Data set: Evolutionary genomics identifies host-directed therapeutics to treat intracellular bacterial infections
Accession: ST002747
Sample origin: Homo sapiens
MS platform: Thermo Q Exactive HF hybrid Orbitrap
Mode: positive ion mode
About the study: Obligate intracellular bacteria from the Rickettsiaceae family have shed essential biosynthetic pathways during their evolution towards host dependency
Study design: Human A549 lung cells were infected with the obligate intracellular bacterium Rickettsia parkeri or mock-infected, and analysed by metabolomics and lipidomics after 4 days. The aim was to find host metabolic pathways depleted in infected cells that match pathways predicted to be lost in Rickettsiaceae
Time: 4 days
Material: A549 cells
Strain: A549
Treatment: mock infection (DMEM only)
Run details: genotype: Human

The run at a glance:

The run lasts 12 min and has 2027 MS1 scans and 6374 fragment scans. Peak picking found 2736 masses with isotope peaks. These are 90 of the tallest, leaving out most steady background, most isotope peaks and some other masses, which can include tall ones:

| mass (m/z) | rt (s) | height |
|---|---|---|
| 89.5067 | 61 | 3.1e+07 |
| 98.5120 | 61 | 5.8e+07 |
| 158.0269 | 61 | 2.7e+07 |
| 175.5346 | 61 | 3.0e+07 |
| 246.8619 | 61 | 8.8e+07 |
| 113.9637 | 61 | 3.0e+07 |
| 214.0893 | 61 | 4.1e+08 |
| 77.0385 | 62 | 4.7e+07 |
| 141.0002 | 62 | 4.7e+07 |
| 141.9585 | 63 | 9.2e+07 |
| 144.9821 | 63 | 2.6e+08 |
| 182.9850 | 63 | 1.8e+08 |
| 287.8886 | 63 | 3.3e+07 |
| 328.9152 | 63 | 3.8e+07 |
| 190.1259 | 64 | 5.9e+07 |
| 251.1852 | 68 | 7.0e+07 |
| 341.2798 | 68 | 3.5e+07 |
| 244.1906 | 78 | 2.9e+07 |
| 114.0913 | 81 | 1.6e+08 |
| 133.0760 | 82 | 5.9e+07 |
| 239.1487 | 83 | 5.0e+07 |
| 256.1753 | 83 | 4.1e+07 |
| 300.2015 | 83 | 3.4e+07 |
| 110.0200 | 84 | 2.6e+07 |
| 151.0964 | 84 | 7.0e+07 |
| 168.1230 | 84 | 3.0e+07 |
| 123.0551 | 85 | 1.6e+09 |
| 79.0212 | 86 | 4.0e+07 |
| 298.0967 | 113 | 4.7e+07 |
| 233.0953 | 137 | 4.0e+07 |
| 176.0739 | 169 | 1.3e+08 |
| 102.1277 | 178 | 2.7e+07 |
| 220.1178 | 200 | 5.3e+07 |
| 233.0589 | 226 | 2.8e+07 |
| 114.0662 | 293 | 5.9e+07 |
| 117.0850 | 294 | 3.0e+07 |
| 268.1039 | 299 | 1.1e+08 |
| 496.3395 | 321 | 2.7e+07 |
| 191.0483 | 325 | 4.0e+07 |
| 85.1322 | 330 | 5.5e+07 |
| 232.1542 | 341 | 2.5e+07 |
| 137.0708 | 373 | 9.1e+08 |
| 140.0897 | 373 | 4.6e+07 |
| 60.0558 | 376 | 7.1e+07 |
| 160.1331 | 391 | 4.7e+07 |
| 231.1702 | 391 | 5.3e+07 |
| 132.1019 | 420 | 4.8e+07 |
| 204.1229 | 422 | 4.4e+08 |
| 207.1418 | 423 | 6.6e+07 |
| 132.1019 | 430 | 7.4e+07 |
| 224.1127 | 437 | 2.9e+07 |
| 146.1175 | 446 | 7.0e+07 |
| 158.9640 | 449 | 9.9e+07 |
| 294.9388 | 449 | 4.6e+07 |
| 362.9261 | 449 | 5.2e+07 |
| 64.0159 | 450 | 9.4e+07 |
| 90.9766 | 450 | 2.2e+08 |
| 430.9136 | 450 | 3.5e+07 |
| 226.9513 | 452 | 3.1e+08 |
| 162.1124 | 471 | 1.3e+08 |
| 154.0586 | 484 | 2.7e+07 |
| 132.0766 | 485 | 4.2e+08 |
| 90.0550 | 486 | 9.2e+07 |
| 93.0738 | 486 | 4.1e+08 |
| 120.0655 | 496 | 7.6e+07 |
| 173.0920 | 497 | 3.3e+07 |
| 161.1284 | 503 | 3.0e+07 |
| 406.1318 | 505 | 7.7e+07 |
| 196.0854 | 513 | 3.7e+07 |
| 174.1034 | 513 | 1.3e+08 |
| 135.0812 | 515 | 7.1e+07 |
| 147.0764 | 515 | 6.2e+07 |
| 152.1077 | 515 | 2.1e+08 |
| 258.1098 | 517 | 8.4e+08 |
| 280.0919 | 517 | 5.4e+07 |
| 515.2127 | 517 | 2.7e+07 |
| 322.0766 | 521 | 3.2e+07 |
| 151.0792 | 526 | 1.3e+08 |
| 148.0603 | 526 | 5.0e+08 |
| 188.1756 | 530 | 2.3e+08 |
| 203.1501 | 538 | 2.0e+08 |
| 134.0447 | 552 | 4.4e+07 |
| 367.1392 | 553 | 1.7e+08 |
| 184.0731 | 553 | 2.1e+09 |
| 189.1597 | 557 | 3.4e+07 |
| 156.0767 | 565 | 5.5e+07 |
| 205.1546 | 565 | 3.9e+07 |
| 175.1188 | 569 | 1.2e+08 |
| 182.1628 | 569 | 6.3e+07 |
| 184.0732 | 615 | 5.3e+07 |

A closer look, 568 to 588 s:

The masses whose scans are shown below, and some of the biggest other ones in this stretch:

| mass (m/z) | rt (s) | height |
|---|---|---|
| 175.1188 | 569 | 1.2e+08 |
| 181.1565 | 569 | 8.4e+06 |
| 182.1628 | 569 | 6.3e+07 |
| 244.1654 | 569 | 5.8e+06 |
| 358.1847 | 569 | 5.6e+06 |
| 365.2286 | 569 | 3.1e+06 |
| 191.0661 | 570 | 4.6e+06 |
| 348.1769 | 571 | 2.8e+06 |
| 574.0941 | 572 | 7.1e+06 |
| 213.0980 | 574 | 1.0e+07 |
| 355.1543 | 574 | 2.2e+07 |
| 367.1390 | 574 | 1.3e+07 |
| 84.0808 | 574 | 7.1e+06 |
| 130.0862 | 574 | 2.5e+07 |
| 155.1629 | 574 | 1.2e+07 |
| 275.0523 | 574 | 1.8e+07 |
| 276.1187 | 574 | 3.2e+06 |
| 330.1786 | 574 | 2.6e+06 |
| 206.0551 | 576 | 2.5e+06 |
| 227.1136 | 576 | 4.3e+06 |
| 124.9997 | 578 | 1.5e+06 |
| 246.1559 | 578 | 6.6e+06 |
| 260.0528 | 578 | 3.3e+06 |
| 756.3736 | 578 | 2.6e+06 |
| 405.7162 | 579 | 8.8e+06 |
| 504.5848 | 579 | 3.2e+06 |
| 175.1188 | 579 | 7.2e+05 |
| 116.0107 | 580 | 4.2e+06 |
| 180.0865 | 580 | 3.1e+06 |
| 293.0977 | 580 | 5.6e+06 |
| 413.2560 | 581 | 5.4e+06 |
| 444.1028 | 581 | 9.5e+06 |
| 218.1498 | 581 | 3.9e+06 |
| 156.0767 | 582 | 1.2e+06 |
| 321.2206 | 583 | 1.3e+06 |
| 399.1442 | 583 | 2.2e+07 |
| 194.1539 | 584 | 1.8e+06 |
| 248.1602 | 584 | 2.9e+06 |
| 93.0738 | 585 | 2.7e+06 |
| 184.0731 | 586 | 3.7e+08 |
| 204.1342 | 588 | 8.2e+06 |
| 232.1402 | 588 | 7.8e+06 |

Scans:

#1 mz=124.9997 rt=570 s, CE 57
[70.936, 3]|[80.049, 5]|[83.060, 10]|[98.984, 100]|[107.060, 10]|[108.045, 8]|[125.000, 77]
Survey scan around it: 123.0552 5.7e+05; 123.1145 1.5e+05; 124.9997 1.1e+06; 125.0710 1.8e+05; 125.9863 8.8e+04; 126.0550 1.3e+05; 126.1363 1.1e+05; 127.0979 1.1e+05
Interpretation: Ion formula C2H6O4P+; adduct and structure open. Possibly formed in the source.
Peak assignments: 98.984 H4O4P+ loss of C2H2; 125.000 C2H6O4P+ precursor

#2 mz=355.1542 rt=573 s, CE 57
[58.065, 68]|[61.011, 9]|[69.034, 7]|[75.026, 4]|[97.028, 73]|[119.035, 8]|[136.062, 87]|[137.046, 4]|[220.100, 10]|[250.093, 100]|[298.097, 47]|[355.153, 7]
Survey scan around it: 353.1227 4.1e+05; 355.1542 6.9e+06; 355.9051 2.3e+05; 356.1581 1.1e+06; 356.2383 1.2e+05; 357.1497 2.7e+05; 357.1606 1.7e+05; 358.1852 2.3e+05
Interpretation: [M]+ of C14H23N6O3S, probably S-Adenosylmethioninamine, C[S+](CCCN)CC1OC(n2cnc3c(N)ncnc32)C(O)C1O.
Candidates for C14H23N6O3S [M]+, with the chance of each: 82% S-Adenosylmethioninamine, C[S+](CCCN)CC1OC(n2cnc3c(N)ncnc32)C(O)C1O; 18% something else
Peak assignments: 58.065 C3H8N+; 61.011 C2H5S+; 69.034 C4H5O+; 97.028 C5H5O2+; 119.035 C5H3N4+; 136.062 C5H6N5+ protonated adenine; 137.046 C5H5N4O+; 220.100 C9H18NO3S+; 250.093 C10H12N5O3+ (*CC1OC(n2cnc3c(N)ncnc32)C(O)C1O); 298.097 C11H16N5O3S+ loss of C3H7N; 355.153 C14H23N6O3S+ precursor

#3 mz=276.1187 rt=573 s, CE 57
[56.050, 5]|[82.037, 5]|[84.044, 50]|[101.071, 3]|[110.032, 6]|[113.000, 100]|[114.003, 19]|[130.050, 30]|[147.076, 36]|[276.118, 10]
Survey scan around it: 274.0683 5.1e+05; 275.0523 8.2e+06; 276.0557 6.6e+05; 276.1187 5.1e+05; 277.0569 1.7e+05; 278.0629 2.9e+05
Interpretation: Ion formula C10H18N3O6+; adduct and structure open. The spectrum may be mixed.

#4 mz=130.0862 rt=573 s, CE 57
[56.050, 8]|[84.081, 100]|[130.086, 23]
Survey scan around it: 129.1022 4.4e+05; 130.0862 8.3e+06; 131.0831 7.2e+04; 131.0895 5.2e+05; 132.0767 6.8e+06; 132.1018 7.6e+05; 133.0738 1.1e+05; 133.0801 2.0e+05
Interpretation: Tentatively Pipecolic acid, O=C(O)C1CCCCN1 (C6H11NO2, [M+H]+). Likely class: Carboxylic acids and derivatives.
Candidates for C6H11NO2 [M+H]+, with the chance of each: 67% Pipecolic acid, O=C(O)C1CCCCN1; 33% something else
Peak assignments: 56.050 C3H6N+ loss of C3H6O2; 84.081 C5H10N+ loss of CH2O2; 130.086 C6H12NO2+ precursor

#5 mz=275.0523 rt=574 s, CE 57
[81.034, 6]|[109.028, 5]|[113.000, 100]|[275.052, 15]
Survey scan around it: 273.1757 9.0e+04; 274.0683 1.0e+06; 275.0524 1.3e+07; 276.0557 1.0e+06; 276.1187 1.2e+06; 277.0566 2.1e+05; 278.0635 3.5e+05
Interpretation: Tentatively COP(=O)(O)OC1C(O)C(O)C(O)C(O)C1O (C7H15O9P, [M+H]+).
Candidates for C7H15O9P [M+H]+, with the chance of each: 66% COP(=O)(O)OC1C(O)C(O)C(O)C(O)C1O; 34% something else
Peak assignments: 81.034 C5H5O+; 109.028 C6H5O2+; 113.000 CH6O4P+; 275.052 C7H16O9P+ precursor

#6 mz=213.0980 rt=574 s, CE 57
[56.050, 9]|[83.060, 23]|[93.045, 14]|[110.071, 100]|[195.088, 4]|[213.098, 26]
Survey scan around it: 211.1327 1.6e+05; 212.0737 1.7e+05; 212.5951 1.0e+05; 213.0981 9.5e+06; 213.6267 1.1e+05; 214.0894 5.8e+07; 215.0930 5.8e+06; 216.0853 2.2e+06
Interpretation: Likely Histidylglycine, NC(Cc1c[nH]cn1)C(=O)NCC(=O)O or a close isomer (C8H12N4O3, [M+H]+).
Peak assignments: 56.050 C3H6N+; 83.060 C4H7N2+; 93.045 C5H5N2+; 110.071 C5H8N3+; 195.088 C8H11N4O2+ loss of H2O; 213.098 C8H13N4O3+ precursor

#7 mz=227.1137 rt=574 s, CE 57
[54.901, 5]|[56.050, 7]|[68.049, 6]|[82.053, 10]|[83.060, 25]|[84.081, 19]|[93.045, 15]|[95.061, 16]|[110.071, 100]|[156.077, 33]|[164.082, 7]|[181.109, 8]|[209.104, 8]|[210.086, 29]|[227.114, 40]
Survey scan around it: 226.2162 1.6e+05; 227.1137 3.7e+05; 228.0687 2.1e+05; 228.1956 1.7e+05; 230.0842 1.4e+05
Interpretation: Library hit: Carnosine; C9H14N4O3; [M+H]+; O=C(CCN)NC(Cc1c[nH]cn1)C(=O)O.
Peak assignments: 56.050 C3H6N+; 68.049 C4H6N+; 83.060 C4H7N2+ (*Cc1c[nH]cn1); 93.045 C5H5N2+; 95.061 C5H7N2+; 110.071 C5H8N3+ histidine immonium; 156.077 C6H10N3O2+ (*NC(Cc1c[nH]cn1)C(=O)O); 164.082 C8H10N3O+ loss of CH5NO2; 181.109 C8H13N4O+ loss of CH2O2; 227.114 C9H15N4O3+ precursor

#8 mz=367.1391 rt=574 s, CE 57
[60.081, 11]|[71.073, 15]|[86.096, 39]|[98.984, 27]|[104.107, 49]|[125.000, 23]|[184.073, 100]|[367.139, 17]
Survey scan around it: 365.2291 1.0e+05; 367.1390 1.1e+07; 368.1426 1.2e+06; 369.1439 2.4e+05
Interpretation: Best ion formula, uncertain: C10H29N2O8P2+.
Peak assignments: 60.081 C3H10N+; 86.096 C5H12N+; 98.984 H4O4P+; 104.107 C5H14NO+; 125.000 C2H6O4P+; 184.073 C5H15NO4P+; 367.139 C10H29N2O8P2+ precursor

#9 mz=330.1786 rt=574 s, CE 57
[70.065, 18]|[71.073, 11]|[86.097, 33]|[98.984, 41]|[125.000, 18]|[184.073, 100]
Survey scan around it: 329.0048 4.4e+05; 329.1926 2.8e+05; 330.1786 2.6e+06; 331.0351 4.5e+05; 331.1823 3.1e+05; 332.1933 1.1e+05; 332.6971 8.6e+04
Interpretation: Small ions: 86.097 C5H12N+, 70.065 C4H8N+. Often a marker: 70.065 (proline immonium); isomers are possible. Candidate ion formulas, none certain: C16H25N3NaO3+, score 0.13. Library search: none.

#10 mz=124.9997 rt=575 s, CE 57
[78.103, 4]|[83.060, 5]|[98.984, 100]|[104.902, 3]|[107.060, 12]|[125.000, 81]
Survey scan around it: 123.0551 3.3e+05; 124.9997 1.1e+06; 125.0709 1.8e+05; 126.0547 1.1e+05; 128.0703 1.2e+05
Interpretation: Ion formula C2H6O4P+; adduct and structure open. Possibly formed in the source.
Peak assignments: 98.984 H4O4P+ loss of C2H2; 125.000 C2H6O4P+ precursor

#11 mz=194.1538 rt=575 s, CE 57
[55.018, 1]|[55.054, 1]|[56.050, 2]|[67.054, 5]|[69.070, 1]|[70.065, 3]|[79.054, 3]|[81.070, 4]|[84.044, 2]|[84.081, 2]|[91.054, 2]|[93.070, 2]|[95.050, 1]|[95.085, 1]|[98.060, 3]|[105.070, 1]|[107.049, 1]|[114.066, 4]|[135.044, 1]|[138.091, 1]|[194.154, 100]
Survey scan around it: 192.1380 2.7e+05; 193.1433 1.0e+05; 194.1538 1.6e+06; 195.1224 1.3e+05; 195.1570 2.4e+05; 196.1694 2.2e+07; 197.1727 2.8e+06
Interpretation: Ion formula C12H20NO+; adduct and structure open.
Candidates for C12H19NO [M+H]+, with the chance of each: 38% 1-azatricyclo[7.3.1.05,13]tridecan-2-one, O=C1CCC2CCCC3CCCN1C32; 62% something else
Peak assignments: 55.018 C3H3O+; 55.054 C4H7+; 56.050 C3H6N+; 67.054 C5H7+; 69.070 C5H9+; 70.065 C4H8N+; 79.054 C6H7+; 81.070 C6H9+; 84.044 C4H6NO+; 84.081 C5H10N+; 91.054 C7H7+; 93.070 C7H9+; 95.050 C6H7O+ loss of C6H13N; 95.085 C7H11+ loss of C5H9NO; 98.060 C5H8NO+ loss of C7H12; 105.070 C8H9+ loss of C4H11NO; 107.049 C7H7O+ loss of C5H13N; 138.091 C8H12NO+ loss of C4H8; 194.154 C12H20NO+ precursor

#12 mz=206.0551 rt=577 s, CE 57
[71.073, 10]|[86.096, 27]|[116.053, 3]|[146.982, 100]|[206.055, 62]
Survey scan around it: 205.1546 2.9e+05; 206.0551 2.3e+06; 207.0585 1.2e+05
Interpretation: [M+Na]+ of C5H14NO4P, probably Phosphocholine, C[N+](C)(C)CCOP(=O)([O-])O.
Candidates for C5H14NO4P [M+Na]+, with the chance of each: 89% Phosphocholine, C[N+](C)(C)CCOP(=O)([O-])O; 11% something else
Peak assignments: 86.096 C5H12N+; 146.982 C2H5NaO4P+ loss of C3H9N; 206.055 C5H14NNaO4P+ precursor

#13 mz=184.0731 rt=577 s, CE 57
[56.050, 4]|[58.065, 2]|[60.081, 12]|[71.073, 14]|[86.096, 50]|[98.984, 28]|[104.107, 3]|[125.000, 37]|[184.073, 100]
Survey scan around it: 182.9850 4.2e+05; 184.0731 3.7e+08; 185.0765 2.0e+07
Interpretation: Ion formula C5H15NO4P+; adduct and structure open.
Peak assignments: 56.050 C3H6N+; 58.065 C3H8N+; 60.081 C3H10N+; 86.096 C5H12N+ loss of H3PO4; 98.984 H4O4P+ loss of C5H11N; 104.107 C5H14NO+ loss of HPO3; 125.000 C2H6O4P+ loss of C3H9N; 184.073 C5H15NO4P+ precursor

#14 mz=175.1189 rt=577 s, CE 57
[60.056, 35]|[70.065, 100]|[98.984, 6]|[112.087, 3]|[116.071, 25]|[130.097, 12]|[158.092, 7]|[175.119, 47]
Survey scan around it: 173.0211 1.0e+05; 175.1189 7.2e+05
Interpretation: Neutral formula C6H14N4O2 ([M+H]+); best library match Arginine, SMILES N=C(N)NCCCC(N)C(=O)O.
Peak assignments: 70.065 C4H8N+; 112.087 C5H10N3+ loss of CH5NO2; 116.071 C5H10NO2+ (*CCCC(N)C(=O)O); 130.097 C5H12N3O+ loss of CH3NO; 158.092 C6H12N3O2+ loss of NH3; 175.119 C6H15N4O2+ precursor

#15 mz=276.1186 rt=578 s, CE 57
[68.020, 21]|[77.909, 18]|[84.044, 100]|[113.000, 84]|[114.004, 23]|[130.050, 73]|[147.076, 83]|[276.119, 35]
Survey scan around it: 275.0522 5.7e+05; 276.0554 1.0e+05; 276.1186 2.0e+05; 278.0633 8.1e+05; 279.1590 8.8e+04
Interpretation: Ion formula C10H18N3O6+; adduct and structure open.
Peak assignments: 84.044 C4H6NO+; 130.050 C5H8NO3+; 147.076 C5H11N2O3+; 276.119 C10H18N3O6+ precursor

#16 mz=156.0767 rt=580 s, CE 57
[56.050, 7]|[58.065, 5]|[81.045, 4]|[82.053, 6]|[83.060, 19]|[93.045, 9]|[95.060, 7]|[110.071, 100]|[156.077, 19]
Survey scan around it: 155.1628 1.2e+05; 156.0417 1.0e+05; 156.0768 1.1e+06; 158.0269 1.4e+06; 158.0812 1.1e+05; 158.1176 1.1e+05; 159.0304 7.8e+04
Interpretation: Neutral formula C6H9N3O2 ([M+H]+); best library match histidine, SMILES O=C(O)C(N)Cc1c[nH]cn1.
Peak assignments: 56.050 C3H6N+; 81.045 C4H5N2+ (*Cc1c[nH]cn1); 83.060 C4H7N2+ (*Cc1c[nH]cn1); 93.045 C5H5N2+ loss of CH5NO2; 95.060 C5H7N2+ loss of CH3NO2; 110.071 C5H8N3+ histidine immonium; 156.077 C6H10N3O2+ precursor

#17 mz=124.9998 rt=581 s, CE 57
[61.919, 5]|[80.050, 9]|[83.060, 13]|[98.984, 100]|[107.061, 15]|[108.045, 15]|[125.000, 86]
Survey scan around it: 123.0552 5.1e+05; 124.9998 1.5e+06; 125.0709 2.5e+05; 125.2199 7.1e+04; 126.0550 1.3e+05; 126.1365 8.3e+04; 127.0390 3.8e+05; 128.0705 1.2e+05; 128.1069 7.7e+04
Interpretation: Ion formula C2H6O4P+; adduct and structure open. Possibly formed in the source.
Peak assignments: 98.984 H4O4P+ loss of C2H2; 125.000 C2H6O4P+ precursor

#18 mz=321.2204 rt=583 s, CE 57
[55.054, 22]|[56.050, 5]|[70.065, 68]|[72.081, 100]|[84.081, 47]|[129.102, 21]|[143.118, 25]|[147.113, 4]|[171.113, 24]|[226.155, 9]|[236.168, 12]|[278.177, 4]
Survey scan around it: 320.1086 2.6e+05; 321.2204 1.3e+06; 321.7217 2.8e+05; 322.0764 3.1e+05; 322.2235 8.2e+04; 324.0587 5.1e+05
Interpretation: Small ions: 143.118 C7H15N2O+, 129.102 C6H13N2O+, 84.081 C5H10N+, 72.081 C4H10N+, 70.065 C4H8N+, 56.050 C3H6N+, 55.054 C4H7+. Often a marker: 84.081 (lysine or pipecolate immonium), 70.065 (proline immonium); isomers are possible. Candidate ion formulas, none certain: C15H33N2O3S+, score 0.18. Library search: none.

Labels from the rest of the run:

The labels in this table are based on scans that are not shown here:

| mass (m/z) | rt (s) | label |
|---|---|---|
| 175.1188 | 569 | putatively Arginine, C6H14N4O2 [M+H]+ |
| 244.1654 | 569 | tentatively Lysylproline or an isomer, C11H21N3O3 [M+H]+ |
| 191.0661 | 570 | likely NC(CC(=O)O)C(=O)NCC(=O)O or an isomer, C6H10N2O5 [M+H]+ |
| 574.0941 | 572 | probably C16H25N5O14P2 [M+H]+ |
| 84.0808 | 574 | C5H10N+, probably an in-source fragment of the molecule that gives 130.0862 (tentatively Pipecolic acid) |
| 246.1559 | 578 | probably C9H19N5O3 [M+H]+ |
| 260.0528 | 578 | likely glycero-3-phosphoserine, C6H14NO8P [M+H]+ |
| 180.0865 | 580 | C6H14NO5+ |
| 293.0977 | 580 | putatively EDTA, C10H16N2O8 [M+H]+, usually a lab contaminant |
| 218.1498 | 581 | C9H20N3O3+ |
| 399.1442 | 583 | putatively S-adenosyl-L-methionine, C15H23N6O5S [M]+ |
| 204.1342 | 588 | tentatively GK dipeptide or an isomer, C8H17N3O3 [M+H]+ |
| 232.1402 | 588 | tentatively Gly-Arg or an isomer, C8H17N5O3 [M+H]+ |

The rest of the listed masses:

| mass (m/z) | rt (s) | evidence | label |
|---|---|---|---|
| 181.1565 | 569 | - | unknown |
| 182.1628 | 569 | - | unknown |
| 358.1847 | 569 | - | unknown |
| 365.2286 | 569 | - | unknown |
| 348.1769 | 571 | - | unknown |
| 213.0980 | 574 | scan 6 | likely Histidylglycine or an isomer, C8H12N4O3 [M+H]+ |
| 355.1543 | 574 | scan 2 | likely S-Adenosylmethioninamine, C14H23N6O3S [M]+ |
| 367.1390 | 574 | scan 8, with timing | probably [2M+H]+ of the molecule that gives 206.0551 (likely Phosphocholine) |
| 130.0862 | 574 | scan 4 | tentatively Pipecolic acid, C6H11NO2 [M+H]+ |
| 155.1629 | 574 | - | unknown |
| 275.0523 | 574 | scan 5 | tentatively COP(=O)(O)OC1C(O)C(O)C(O)C(O)C1O, C7H15O9P [M+H]+ |
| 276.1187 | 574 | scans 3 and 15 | probably C10H18N3O6+ (the spectrum may be mixed) |
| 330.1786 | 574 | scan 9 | unknown |
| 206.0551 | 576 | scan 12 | likely Phosphocholine, C5H14NO4P [M+Na]+ |
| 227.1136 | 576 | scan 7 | putatively Carnosine, C9H14N4O3 [M+H]+ |
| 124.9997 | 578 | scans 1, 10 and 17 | C2H6O4P+ |
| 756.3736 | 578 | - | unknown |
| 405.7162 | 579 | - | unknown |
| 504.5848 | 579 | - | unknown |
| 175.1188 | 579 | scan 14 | putatively Arginine, C6H14N4O2 [M+H]+ |
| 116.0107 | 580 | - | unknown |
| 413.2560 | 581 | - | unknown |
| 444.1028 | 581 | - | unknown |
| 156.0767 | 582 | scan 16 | putatively histidine, C6H9N3O2 [M+H]+ |
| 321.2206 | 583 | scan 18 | unknown |
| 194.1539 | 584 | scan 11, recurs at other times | C12H20NO+ (perhaps background, or a peak's tail) |
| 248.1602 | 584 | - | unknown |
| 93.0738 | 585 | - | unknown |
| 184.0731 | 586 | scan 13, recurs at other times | C5H15NO4P+ (perhaps background, or a peak's tail) |

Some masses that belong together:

- At 574 s, 2 masses probably come from one molecule, tentatively Pipecolic acid (C6H11NO2): 130.0862 [M+H]+ and 84.0808 fragment.
- At 576 s, 2 masses probably come from one molecule, likely Phosphocholine (C5H14NO4P): 206.0551 [M+Na]+ and 367.1390 [2M+H]+.